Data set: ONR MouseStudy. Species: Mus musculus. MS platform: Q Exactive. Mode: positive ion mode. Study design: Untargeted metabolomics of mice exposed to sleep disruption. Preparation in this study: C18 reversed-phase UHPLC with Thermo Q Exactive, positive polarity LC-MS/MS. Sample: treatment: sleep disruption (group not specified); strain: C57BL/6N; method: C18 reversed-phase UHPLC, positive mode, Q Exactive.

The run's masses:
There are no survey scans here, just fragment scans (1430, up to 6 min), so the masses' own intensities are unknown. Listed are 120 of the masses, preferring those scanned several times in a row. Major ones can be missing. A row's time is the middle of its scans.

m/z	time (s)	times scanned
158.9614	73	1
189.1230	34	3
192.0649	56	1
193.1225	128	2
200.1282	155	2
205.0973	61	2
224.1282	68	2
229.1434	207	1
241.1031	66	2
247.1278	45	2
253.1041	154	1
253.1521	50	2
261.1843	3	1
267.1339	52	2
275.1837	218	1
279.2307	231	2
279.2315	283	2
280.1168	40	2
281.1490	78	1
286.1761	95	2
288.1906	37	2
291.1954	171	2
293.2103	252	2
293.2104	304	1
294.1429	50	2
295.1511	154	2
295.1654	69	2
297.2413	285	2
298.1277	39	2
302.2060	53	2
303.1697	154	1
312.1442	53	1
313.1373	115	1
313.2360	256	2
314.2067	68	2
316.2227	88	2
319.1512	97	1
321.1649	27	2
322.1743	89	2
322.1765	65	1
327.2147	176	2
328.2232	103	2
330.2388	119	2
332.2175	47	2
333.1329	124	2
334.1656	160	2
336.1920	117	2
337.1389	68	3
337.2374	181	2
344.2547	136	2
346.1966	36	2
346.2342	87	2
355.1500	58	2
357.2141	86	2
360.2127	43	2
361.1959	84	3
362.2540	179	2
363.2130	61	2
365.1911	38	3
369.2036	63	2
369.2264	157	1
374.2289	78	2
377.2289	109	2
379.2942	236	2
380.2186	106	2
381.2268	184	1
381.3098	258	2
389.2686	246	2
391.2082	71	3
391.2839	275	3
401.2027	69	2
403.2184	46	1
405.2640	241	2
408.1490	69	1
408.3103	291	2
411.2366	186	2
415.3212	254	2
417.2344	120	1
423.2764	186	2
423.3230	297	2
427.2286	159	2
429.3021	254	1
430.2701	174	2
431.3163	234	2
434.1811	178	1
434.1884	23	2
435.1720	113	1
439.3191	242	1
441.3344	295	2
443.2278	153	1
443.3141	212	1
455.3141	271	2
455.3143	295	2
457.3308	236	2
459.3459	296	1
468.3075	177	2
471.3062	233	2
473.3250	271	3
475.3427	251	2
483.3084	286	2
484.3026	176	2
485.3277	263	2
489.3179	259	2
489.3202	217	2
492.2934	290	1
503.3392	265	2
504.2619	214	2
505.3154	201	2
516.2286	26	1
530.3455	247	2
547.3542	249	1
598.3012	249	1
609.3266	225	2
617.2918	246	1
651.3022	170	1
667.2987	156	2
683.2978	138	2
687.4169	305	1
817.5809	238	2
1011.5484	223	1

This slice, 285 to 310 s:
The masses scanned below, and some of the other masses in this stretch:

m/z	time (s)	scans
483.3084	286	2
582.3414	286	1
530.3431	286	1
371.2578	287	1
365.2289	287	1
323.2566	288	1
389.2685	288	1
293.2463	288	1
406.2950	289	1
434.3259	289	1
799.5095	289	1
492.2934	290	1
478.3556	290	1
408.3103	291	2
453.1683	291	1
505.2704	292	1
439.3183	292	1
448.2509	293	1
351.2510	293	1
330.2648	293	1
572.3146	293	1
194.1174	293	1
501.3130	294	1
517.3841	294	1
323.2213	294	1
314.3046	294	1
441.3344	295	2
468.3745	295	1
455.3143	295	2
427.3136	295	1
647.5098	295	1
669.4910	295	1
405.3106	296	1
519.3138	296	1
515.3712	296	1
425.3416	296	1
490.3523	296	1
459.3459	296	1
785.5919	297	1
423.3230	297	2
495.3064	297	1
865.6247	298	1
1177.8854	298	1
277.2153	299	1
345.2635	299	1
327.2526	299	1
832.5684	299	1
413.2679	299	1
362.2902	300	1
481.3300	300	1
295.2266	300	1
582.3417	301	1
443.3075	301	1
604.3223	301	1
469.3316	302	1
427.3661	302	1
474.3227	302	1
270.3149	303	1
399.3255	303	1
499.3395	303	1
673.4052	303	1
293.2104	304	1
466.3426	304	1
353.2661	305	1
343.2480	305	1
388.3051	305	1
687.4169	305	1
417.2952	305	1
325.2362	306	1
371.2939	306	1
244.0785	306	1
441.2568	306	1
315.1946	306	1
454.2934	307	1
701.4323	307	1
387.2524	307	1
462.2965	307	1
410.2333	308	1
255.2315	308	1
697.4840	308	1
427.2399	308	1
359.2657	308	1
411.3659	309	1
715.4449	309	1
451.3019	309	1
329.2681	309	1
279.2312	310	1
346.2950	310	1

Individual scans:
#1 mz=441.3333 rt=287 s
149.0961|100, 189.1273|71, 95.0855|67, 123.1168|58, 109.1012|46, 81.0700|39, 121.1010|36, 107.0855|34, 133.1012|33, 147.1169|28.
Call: The ion is C29H45O3+. Class: Prenol lipids.
Peak assignments: 189.1273 C13H17O+; 149.0961 C10H13O+; 147.1169 C11H15+; 133.1012 C10H13+; 123.1168 C9H15+; 109.1012 C8H13+; 107.0855 C8H11+; 95.0855 C7H11+; 81.0700 C6H9+

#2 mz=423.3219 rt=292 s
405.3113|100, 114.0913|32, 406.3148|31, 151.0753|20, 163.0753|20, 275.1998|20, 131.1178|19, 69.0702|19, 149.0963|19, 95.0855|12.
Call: The ion is C24H43N2O4+.
Peak assignments: 405.3113 C24H41N2O3+; 275.1998 C18H27O2+; 163.0753 C10H11O2+; 151.0753 C9H11O2+; 149.0963 C10H13O+; 131.1178 C6H15N2O+; 114.0913 C6H12NO+; 95.0855 C7H11+; 69.0702 C5H9+

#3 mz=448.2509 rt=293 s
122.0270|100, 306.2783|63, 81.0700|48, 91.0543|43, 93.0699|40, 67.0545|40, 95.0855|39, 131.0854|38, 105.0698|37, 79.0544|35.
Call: Best ion formula, uncertain: C25H38NO4S+.
Peak assignments: 131.0854 C10H11+; 122.0270 C3H8NO2S+; 105.0698 C8H9+; 95.0855 C7H11+; 93.0699 C7H9+; 91.0543 C7H7+; 81.0700 C6H9+; 79.0544 C6H7+; 67.0545 C5H7+

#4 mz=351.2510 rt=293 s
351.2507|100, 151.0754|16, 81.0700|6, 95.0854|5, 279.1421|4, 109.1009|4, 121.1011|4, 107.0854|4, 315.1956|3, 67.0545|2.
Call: Best ion formula, uncertain: C21H35O4+. A better scan would help confirm this.
Peak assignments: 351.2507 C21H35O4+ (precursor); 151.0754 C9H11O2+; 109.1009 C8H13+; 107.0854 C8H11+; 95.0854 C7H11+; 81.0700 C6H9+; 67.0545 C5H7+

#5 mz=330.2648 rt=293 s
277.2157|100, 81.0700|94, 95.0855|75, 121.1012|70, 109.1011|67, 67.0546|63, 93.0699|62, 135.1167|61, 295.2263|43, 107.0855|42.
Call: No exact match. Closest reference: Protolichesterinic acid, C=C1C(=O)OC(CCCCCCCCCCCCC)C1C(=O)O ([M+NH4]+ 342.2639), shifted by -12.0000 (-C). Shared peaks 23, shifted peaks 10. That gives C18H32O4 ([M+NH4]+). The scaffold is a hypothesis.
Peak assignments: 295.2263 C18H31O3+; 277.2157 C18H29O2+; 135.1167 C10H15+; 109.1011 C8H13+; 107.0855 C8H11+; 95.0855 C7H11+; 93.0699 C7H9+; 81.0700 C6H9+; 67.0546 C5H7+

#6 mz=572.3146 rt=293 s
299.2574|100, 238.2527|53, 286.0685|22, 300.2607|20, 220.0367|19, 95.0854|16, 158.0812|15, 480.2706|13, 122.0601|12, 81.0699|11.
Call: By mass alone: 95.0854 C7H11+, 81.0699 C6H9+. No confident formula. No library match.

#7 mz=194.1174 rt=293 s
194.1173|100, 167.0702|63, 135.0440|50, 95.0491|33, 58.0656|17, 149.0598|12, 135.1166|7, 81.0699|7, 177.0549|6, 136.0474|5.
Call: The ion is C11H16NO2+.
Peak assignments: 194.1173 C11H16NO2+ (precursor); 149.0598 C9H9O2+; 135.1166 C10H15+; 135.0440 C8H7O2+; 95.0491 C6H7O+; 81.0699 C6H9+; 58.0656 C3H8N+

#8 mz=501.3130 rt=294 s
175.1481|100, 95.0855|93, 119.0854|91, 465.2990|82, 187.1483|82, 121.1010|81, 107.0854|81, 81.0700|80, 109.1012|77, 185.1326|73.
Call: By mass alone: 119.0854 C9H11+, 109.1012 C8H13+, 107.0854 C8H11+, 95.0855 C7H11+, 81.0700 C6H9+. No confident formula. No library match.

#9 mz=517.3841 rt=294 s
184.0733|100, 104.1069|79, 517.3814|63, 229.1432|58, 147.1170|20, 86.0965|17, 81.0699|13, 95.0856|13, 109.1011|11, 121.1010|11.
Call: By mass alone: 147.1170 C11H15+, 109.1011 C8H13+, 104.1069 C5H14NO+, 95.0856 C7H11+, 86.0965 C5H12N+, 81.0699 C6H9+. No confident formula. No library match.

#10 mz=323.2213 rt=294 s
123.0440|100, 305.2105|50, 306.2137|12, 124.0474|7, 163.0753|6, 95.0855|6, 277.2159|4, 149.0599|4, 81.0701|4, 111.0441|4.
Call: Ion C19H31O4+, likely [M+H]+ of C19H30O4; structure open.
Candidates for C19H30O4 [M+H]+, with the chance of each: 17% O=C(O)CCCCCCCCCCCCc1cc(O)cc(O)c1 (in silico); 83% something else
Peak assignments: 305.2105 C19H29O3+; 277.2159 C18H29O2+; 163.0753 C10H11O2+; 149.0599 C9H9O2+; 123.0440 C7H7O2+; 95.0855 C7H11+

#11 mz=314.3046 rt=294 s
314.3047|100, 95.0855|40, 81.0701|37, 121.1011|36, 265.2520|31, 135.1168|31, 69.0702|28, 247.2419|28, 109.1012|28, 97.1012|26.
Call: Ion C19H40NO2+, likely [M+NH4]+ of C19H36O2; structure open.
Peak assignments: 314.3047 C19H40NO2+ (precursor); 265.2520 C18H33O+; 247.2419 C18H31+; 135.1168 C10H15+; 109.1012 C8H13+; 97.1012 C7H13+; 95.0855 C7H11+; 81.0701 C6H9+; 69.0702 C5H9+

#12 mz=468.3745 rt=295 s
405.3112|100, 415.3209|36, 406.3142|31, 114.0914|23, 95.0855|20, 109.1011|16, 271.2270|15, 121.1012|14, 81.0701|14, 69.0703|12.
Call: By mass alone: 109.1011 C8H13+, 95.0855 C7H11+, 81.0701 C6H9+, 69.0703 C5H9+. No confident formula. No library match.

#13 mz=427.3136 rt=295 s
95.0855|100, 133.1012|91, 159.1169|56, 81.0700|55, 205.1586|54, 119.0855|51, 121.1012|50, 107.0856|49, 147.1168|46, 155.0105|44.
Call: By mass alone: 159.1169 C12H15+, 147.1168 C11H15+, 133.1012 C10H13+, 119.0855 C9H11+, 107.0856 C8H11+, 95.0855 C7H11+, 81.0700 C6H9+. Ranked ion formulas (unconfirmed): C23H43N2O5+ 0.42. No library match.

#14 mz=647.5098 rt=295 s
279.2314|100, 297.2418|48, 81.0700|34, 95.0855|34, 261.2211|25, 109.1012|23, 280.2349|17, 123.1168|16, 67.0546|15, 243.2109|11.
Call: Best ion formula, uncertain: C36H71O9+. Another ion of the same compound would help confirm this.
Peak assignments: 297.2418 C18H33O3+; 279.2314 C18H31O2+; 261.2211 C18H29O+; 243.2109 C18H27+; 123.1168 C9H15+; 109.1012 C8H13+; 95.0855 C7H11+; 81.0700 C6H9+; 67.0546 C5H7+

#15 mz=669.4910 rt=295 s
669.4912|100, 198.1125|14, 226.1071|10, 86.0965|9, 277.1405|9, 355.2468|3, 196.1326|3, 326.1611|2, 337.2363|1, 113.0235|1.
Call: By mass alone: 113.0235 C5H5O3+, 86.0965 C5H12N+. No confident formula. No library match.

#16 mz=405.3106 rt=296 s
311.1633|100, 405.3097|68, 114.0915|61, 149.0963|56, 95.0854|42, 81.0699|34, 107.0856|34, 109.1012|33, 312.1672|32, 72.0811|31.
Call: Best ion formula, uncertain: C24H41N2O3+. Another ion of the same compound would help confirm this.
Peak assignments: 405.3097 C24H41N2O3+ (precursor); 149.0963 C10H13O+; 114.0915 C6H12NO+; 109.1012 C8H13+; 107.0856 C8H11+; 95.0854 C7H11+; 81.0699 C6H9+; 72.0811 C4H10N+

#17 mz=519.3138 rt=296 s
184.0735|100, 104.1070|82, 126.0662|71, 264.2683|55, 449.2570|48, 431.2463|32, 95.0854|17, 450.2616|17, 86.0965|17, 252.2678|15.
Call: By mass alone: 104.1070 C5H14NO+, 95.0854 C7H11+, 86.0965 C5H12N+. No confident formula. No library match.

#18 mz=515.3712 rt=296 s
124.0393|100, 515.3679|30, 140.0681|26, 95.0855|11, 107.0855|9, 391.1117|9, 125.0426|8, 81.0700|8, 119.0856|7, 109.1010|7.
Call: The ion is C32H51O5+. A better scan would help confirm this. Much of the strong signal is not assigned to this ion.

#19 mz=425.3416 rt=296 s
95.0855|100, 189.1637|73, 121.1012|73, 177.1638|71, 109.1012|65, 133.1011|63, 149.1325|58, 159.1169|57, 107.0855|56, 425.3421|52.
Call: The ion is C29H45O2+.
Peak assignments: 425.3421 C29H45O2+ (precursor); 189.1637 C14H21+; 177.1638 C13H21+; 159.1169 C12H15+; 149.1325 C11H17+; 133.1011 C10H13+; 109.1012 C8H13+; 107.0855 C8H11+; 95.0855 C7H11+

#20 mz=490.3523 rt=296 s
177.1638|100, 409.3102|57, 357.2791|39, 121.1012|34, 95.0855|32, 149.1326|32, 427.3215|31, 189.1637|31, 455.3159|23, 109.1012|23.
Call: The ion is C29H48NO5+.
Peak assignments: 455.3159 C29H43O4+; 427.3215 C28H43O3+; 409.3102 C28H41O2+; 357.2791 C24H37O2+; 189.1637 C14H21+; 177.1638 C13H21+; 149.1326 C11H17+; 109.1012 C8H13+; 95.0855 C7H11+

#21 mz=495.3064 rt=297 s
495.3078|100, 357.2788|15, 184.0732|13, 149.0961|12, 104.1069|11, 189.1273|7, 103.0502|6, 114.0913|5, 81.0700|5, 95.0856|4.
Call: By mass alone: 104.1069 C5H14NO+, 95.0856 C7H11+, 81.0700 C6H9+. Ranked ion formulas (unconfirmed): C26H43N2O7+ 0.23. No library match.

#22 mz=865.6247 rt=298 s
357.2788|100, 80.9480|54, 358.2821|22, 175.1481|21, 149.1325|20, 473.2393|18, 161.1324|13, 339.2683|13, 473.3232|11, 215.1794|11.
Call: Best ion formula, uncertain: C50H86N2NaO8+. Another ion of the same compound would help confirm this.
Peak assignments: 357.2788 C24H37O2+; 339.2683 C24H35O+; 215.1794 C16H23+; 175.1481 C13H19+; 161.1324 C12H17+; 149.1325 C11H17+

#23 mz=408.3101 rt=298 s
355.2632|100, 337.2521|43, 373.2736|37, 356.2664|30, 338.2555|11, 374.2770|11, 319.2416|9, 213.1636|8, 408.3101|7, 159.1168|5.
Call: Tentatively 7alpha-hydroxy-3-oxo-5beta-cholan-24-oate, CC(CCC(=O)O)C1CCC2C3C(O)CC4CC(=O)CCC4(C)C3CCC12C or a related isomer (C24H38O4, [M+NH4]+). Class: Steroids and steroid derivatives.
Peak assignments: 408.3101 C24H42NO4+ (precursor); 373.2736 C24H37O3+; 355.2632 C24H35O2+; 337.2521 C24H33O+; 319.2416 C24H31+; 213.1636 C16H21+; 159.1168 C12H15+

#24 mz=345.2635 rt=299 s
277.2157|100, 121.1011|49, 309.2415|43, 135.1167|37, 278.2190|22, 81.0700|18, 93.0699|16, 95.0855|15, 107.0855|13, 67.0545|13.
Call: Tentatively the lipid FA 18:1;O3 methyl ester (C19H36O5, [M+H]+).
Peak assignments: 309.2415 C19H33O3+; 277.2157 C18H29O2+; 135.1167 C10H15+; 107.0855 C8H11+; 95.0855 C7H11+; 93.0699 C7H9+; 81.0700 C6H9+; 67.0545 C5H7+

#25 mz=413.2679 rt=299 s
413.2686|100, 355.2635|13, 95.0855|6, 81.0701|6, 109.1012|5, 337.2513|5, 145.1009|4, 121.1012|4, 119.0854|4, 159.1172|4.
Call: The ion is C24H38NaO4+. Class: Steroids and steroid derivatives.
Peak assignments: 413.2686 C24H38NaO4+ (precursor); 355.2635 C24H35O2+; 159.1172 C12H15+; 145.1009 C11H13+; 119.0854 C9H11+; 109.1012 C8H13+; 95.0855 C7H11+; 81.0701 C6H9+

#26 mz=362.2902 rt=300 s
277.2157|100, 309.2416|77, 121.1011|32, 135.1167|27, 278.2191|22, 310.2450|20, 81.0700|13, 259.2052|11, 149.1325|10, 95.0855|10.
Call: Comes out with scan 24, and the two masses fit one molecule, C19H36O5, as [M+H]+ there and [M+NH4]+ here. Tentatively the lipid FA 18:1;O3 methyl ester (C19H36O5, [M+NH4]+).
Peak assignments: 309.2416 C19H33O3+; 277.2157 C18H29O2+; 259.2052 C18H27O+; 149.1325 C11H17+; 135.1167 C10H15+; 95.0855 C7H11+; 81.0700 C6H9+

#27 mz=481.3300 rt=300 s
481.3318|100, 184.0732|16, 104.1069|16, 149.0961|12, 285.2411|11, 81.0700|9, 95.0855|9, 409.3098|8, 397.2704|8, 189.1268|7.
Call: By mass alone: 104.1069 C5H14NO+, 95.0855 C7H11+, 81.0700 C6H9+. No confident formula. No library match.

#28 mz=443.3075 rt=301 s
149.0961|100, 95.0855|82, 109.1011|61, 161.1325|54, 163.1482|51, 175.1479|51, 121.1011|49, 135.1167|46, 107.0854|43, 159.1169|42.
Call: By mass alone: 163.1482 C12H19+, 161.1325 C12H17+, 159.1169 C12H15+, 135.1167 C10H15+, 109.1011 C8H13+, 107.0854 C8H11+, 95.0855 C7H11+. No confident formula. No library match.

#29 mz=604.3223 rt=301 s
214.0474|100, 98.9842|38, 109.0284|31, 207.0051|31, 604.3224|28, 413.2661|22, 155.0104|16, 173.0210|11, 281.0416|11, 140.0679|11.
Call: Ion C34H47NNaO7+, likely [M+Na]+ of C34H47NO7; structure open. A better scan would help confirm this.
Candidates for C34H47NO7 [M+Na]+, with the chance of each: 14% CC(CCC(=O)O)C1CCC2C3C(O)CC4CC(OC(=O)CC5C(=O)Nc6ccccc65)CCC4(C)C3CC(O)C12C (in silico); 86% something else
Peak assignments: 604.3224 C34H47NNaO7+ (precursor); 281.0416 C14H10NaO5+; 214.0474 C10H9NNaO3+; 173.0210 C8H6NaO3+; 140.0679 C5H11NNaO2+; 109.0284 C6H5O2+

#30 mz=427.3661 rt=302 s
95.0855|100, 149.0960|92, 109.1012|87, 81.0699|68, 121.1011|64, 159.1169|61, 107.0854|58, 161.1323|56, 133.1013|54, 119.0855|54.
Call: By mass alone: 161.1323 C12H17+, 159.1169 C12H15+, 133.1013 C10H13+, 119.0855 C9H11+, 109.1012 C8H13+, 107.0854 C8H11+, 95.0855 C7H11+, 81.0699 C6H9+. Ranked ion formulas (unconfirmed): C28H47N2O+ 0.26. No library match.

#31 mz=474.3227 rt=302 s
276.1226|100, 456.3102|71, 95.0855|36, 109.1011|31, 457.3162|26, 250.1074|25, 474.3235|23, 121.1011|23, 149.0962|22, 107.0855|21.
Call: Ranked ion formulas (unconfirmed): C28H44NO5+ 0.86. Assuming C28H44NO5+: fragments: 456.3102 C28H42NO4+, 276.1226 C15H18NO4+, 250.1074 C13H16NO4+, 149.0962 C10H13O+, 109.1011 C8H13+, 107.0855 C8H11+, 95.0855 C7H11+. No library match.

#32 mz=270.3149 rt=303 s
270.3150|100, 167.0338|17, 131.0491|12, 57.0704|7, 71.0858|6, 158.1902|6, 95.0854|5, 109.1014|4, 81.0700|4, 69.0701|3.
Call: Best ion formula, uncertain: C18H40N+. Possibly formed in the source.

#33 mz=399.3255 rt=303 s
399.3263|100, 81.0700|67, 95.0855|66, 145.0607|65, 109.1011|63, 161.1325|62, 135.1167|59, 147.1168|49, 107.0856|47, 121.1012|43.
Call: By mass alone: 161.1325 C12H17+, 147.1168 C11H15+, 135.1167 C10H15+, 109.1011 C8H13+, 107.0856 C8H11+, 95.0855 C7H11+, 81.0700 C6H9+. No confident formula. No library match.

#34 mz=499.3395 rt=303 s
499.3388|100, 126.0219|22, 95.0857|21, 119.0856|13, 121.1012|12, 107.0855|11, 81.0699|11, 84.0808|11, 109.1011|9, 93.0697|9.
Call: By mass alone: 119.0856 C9H11+, 109.1011 C8H13+, 107.0855 C8H11+, 95.0857 C7H11+, 93.0697 C7H9+, 84.0808 C5H10N+, 81.0699 C6H9+. No confident formula. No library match.

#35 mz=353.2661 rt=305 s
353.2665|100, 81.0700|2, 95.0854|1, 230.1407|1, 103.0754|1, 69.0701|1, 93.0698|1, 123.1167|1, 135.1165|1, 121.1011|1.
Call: Ion C19H38NaO4+, likely [M+Na]+ of C19H38O4; structure open. Class: Fatty Acyls. Another ion of the same compound would help confirm this.
Peak assignments: 353.2665 C19H38NaO4+ (precursor); 135.1165 C10H15+; 123.1167 C9H15+; 103.0754 C5H11O2+; 95.0854 C7H11+; 93.0698 C7H9+; 81.0700 C6H9+; 69.0701 C5H9+

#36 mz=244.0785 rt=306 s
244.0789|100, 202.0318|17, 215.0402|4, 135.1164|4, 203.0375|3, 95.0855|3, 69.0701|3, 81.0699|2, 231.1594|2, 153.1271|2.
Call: Mass differences fit C3H6 to 202.0318. Ranked ion formulas (unconfirmed): C14H14NOS+ 0.51. Top candidate: [M+H]+ of C14H13NOS. Assuming C14H14NOS+: fragments: 202.0318 C11H8NOS+, 81.0699 C6H9+, 69.0701 C5H9+. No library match.

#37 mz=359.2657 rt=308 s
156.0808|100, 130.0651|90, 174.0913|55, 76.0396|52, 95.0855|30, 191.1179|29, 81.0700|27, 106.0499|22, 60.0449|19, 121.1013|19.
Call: Ranked ion formulas (unconfirmed): C17H35N4O4+ 0.69. Top candidate: [M+H]+ of C17H34N4O4. Assuming C17H35N4O4+: fragment formulas: 191.1179 C11H15N2O+, 174.0913 C11H12NO+, 156.0808 C11H10N+, 130.0651 C9H8N+, 106.0499 C3H8NO3+, 95.0855 C7H11+, 81.0700 C6H9+, 76.0396 C2H6NO2+, 60.0449 C2H6NO+. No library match.

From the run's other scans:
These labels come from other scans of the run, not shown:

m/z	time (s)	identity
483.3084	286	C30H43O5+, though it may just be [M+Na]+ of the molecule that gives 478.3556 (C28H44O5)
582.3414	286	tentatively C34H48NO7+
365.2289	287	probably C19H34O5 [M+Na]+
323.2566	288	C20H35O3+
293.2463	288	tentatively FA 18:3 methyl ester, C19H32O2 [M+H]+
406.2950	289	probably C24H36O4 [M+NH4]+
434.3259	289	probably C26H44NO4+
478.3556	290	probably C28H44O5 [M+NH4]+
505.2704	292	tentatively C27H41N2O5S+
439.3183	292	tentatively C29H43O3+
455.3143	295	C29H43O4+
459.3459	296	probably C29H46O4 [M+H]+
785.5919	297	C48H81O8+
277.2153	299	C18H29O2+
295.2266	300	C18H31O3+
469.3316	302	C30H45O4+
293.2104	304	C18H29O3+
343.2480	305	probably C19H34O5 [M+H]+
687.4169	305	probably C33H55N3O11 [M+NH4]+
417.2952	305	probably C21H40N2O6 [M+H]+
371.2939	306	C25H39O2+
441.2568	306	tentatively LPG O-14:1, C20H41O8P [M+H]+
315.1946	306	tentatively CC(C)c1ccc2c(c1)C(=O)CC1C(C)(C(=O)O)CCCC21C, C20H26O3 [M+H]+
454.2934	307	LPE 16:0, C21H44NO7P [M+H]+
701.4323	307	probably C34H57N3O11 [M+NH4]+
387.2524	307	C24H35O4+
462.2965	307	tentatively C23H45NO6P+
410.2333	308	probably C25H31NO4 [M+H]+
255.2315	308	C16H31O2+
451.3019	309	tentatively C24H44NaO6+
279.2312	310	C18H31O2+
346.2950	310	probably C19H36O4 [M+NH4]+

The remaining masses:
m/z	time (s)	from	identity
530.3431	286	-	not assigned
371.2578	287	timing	probably [M+H-H2O]+ of the molecule that gives 406.2950 (C24H36O4)
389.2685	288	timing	probably [M+H]+ of the molecule that gives 406.2950 (C24H36O4)
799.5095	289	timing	probably [2M+Na]+ of the molecule that gives 406.2950 (C24H36O4)
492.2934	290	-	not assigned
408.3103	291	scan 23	tentatively 7alpha-hydroxy-3-oxo-5beta-cholan-24-oate or an isomer, C24H38O4 [M+NH4]+
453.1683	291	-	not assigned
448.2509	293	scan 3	tentatively C25H38NO4S+
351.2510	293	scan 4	tentatively C21H35O4+
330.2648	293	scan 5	probably C18H32O4 [M+NH4]+
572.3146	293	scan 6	not assigned
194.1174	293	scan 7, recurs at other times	C11H16NO2+ (perhaps background, or a peak's tail)
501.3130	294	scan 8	not assigned
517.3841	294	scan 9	not assigned
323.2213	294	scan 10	probably C19H30O4 [M+H]+
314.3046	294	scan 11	probably C19H36O2 [M+NH4]+
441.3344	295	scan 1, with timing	probably [M+H-H2O]+ of the molecule that gives 459.3459 (C29H46O4)
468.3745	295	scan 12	not assigned
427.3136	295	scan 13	not assigned
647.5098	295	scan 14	tentatively C36H71O9+
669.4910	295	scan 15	not assigned
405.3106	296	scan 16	tentatively C24H41N2O3+
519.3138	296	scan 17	not assigned
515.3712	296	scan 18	probably C32H51O5+ (the spectrum may be mixed)
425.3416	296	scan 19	C29H45O2+
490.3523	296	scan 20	C29H48NO5+
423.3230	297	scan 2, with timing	C24H43N2O4+, though it may just be [M+H-2H2O]+ of the molecule that gives 459.3459 (C29H46O4)
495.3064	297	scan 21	not assigned
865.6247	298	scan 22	tentatively C50H86N2NaO8+
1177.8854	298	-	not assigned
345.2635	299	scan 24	tentatively FA 18:1;O3 methyl ester, C19H36O5 [M+H]+
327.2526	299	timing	probably [M+H-H2O]+ of the molecule that gives 345.2635 (tentatively FA 18:1;O3 methyl ester)
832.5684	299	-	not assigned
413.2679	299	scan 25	C24H38NaO4+
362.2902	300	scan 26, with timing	probably [M+NH4]+ of the molecule that gives 345.2635 (tentatively FA 18:1;O3 methyl ester)
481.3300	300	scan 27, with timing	probably [M+Na]+ of the molecule that gives 459.3459 (C29H46O4)
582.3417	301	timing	probably [M+H]+ of the molecule that gives 604.3223 (C34H47NO7)
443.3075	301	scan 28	not assigned
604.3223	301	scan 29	probably C34H47NO7 [M+Na]+
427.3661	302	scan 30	not assigned
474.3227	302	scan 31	not assigned
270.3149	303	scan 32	tentatively C18H40N+
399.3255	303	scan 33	not assigned
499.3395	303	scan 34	not assigned
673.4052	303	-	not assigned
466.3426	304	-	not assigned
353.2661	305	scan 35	probably C19H38O4 [M+Na]+
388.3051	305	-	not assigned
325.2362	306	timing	probably [M+H-H2O]+ of the molecule that gives 343.2480 (C19H34O5)
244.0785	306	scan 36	not assigned
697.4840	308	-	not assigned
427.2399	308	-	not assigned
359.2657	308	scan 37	not assigned
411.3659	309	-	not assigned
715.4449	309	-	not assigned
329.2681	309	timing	probably [M+H]+ of the molecule that gives 346.2950 (C19H36O4)

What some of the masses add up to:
- At 289 s, 4 masses probably come from one molecule, C24H36O4: 406.2950 [M+NH4]+, 389.2685 [M+H]+, 371.2578 [M+H-H2O]+ and 799.5095 [2M+Na]+.
- At 296 s, 3 masses probably come from one molecule, C29H46O4: 459.3459 [M+H]+, 481.3300 [M+Na]+ and 441.3344 [M+H-H2O]+.
- At 299 s, 3 masses probably come from one molecule, tentatively FA 18:1;O3 methyl ester (C19H36O5): 345.2635 [M+H]+, 362.2902 [M+NH4]+ and 327.2526 [M+H-H2O]+.
- At 301 s, 2 masses probably come from one molecule, C34H47NO7: 604.3223 [M+Na]+ and 582.3417 [M+H]+.
- At 305 s, 2 masses probably come from one molecule, C19H34O5: 343.2480 [M+H]+ and 325.2362 [M+H-H2O]+.
- At 310 s, 2 masses probably come from one molecule, C19H36O4: 346.2950 [M+NH4]+ and 329.2681 [M+H]+.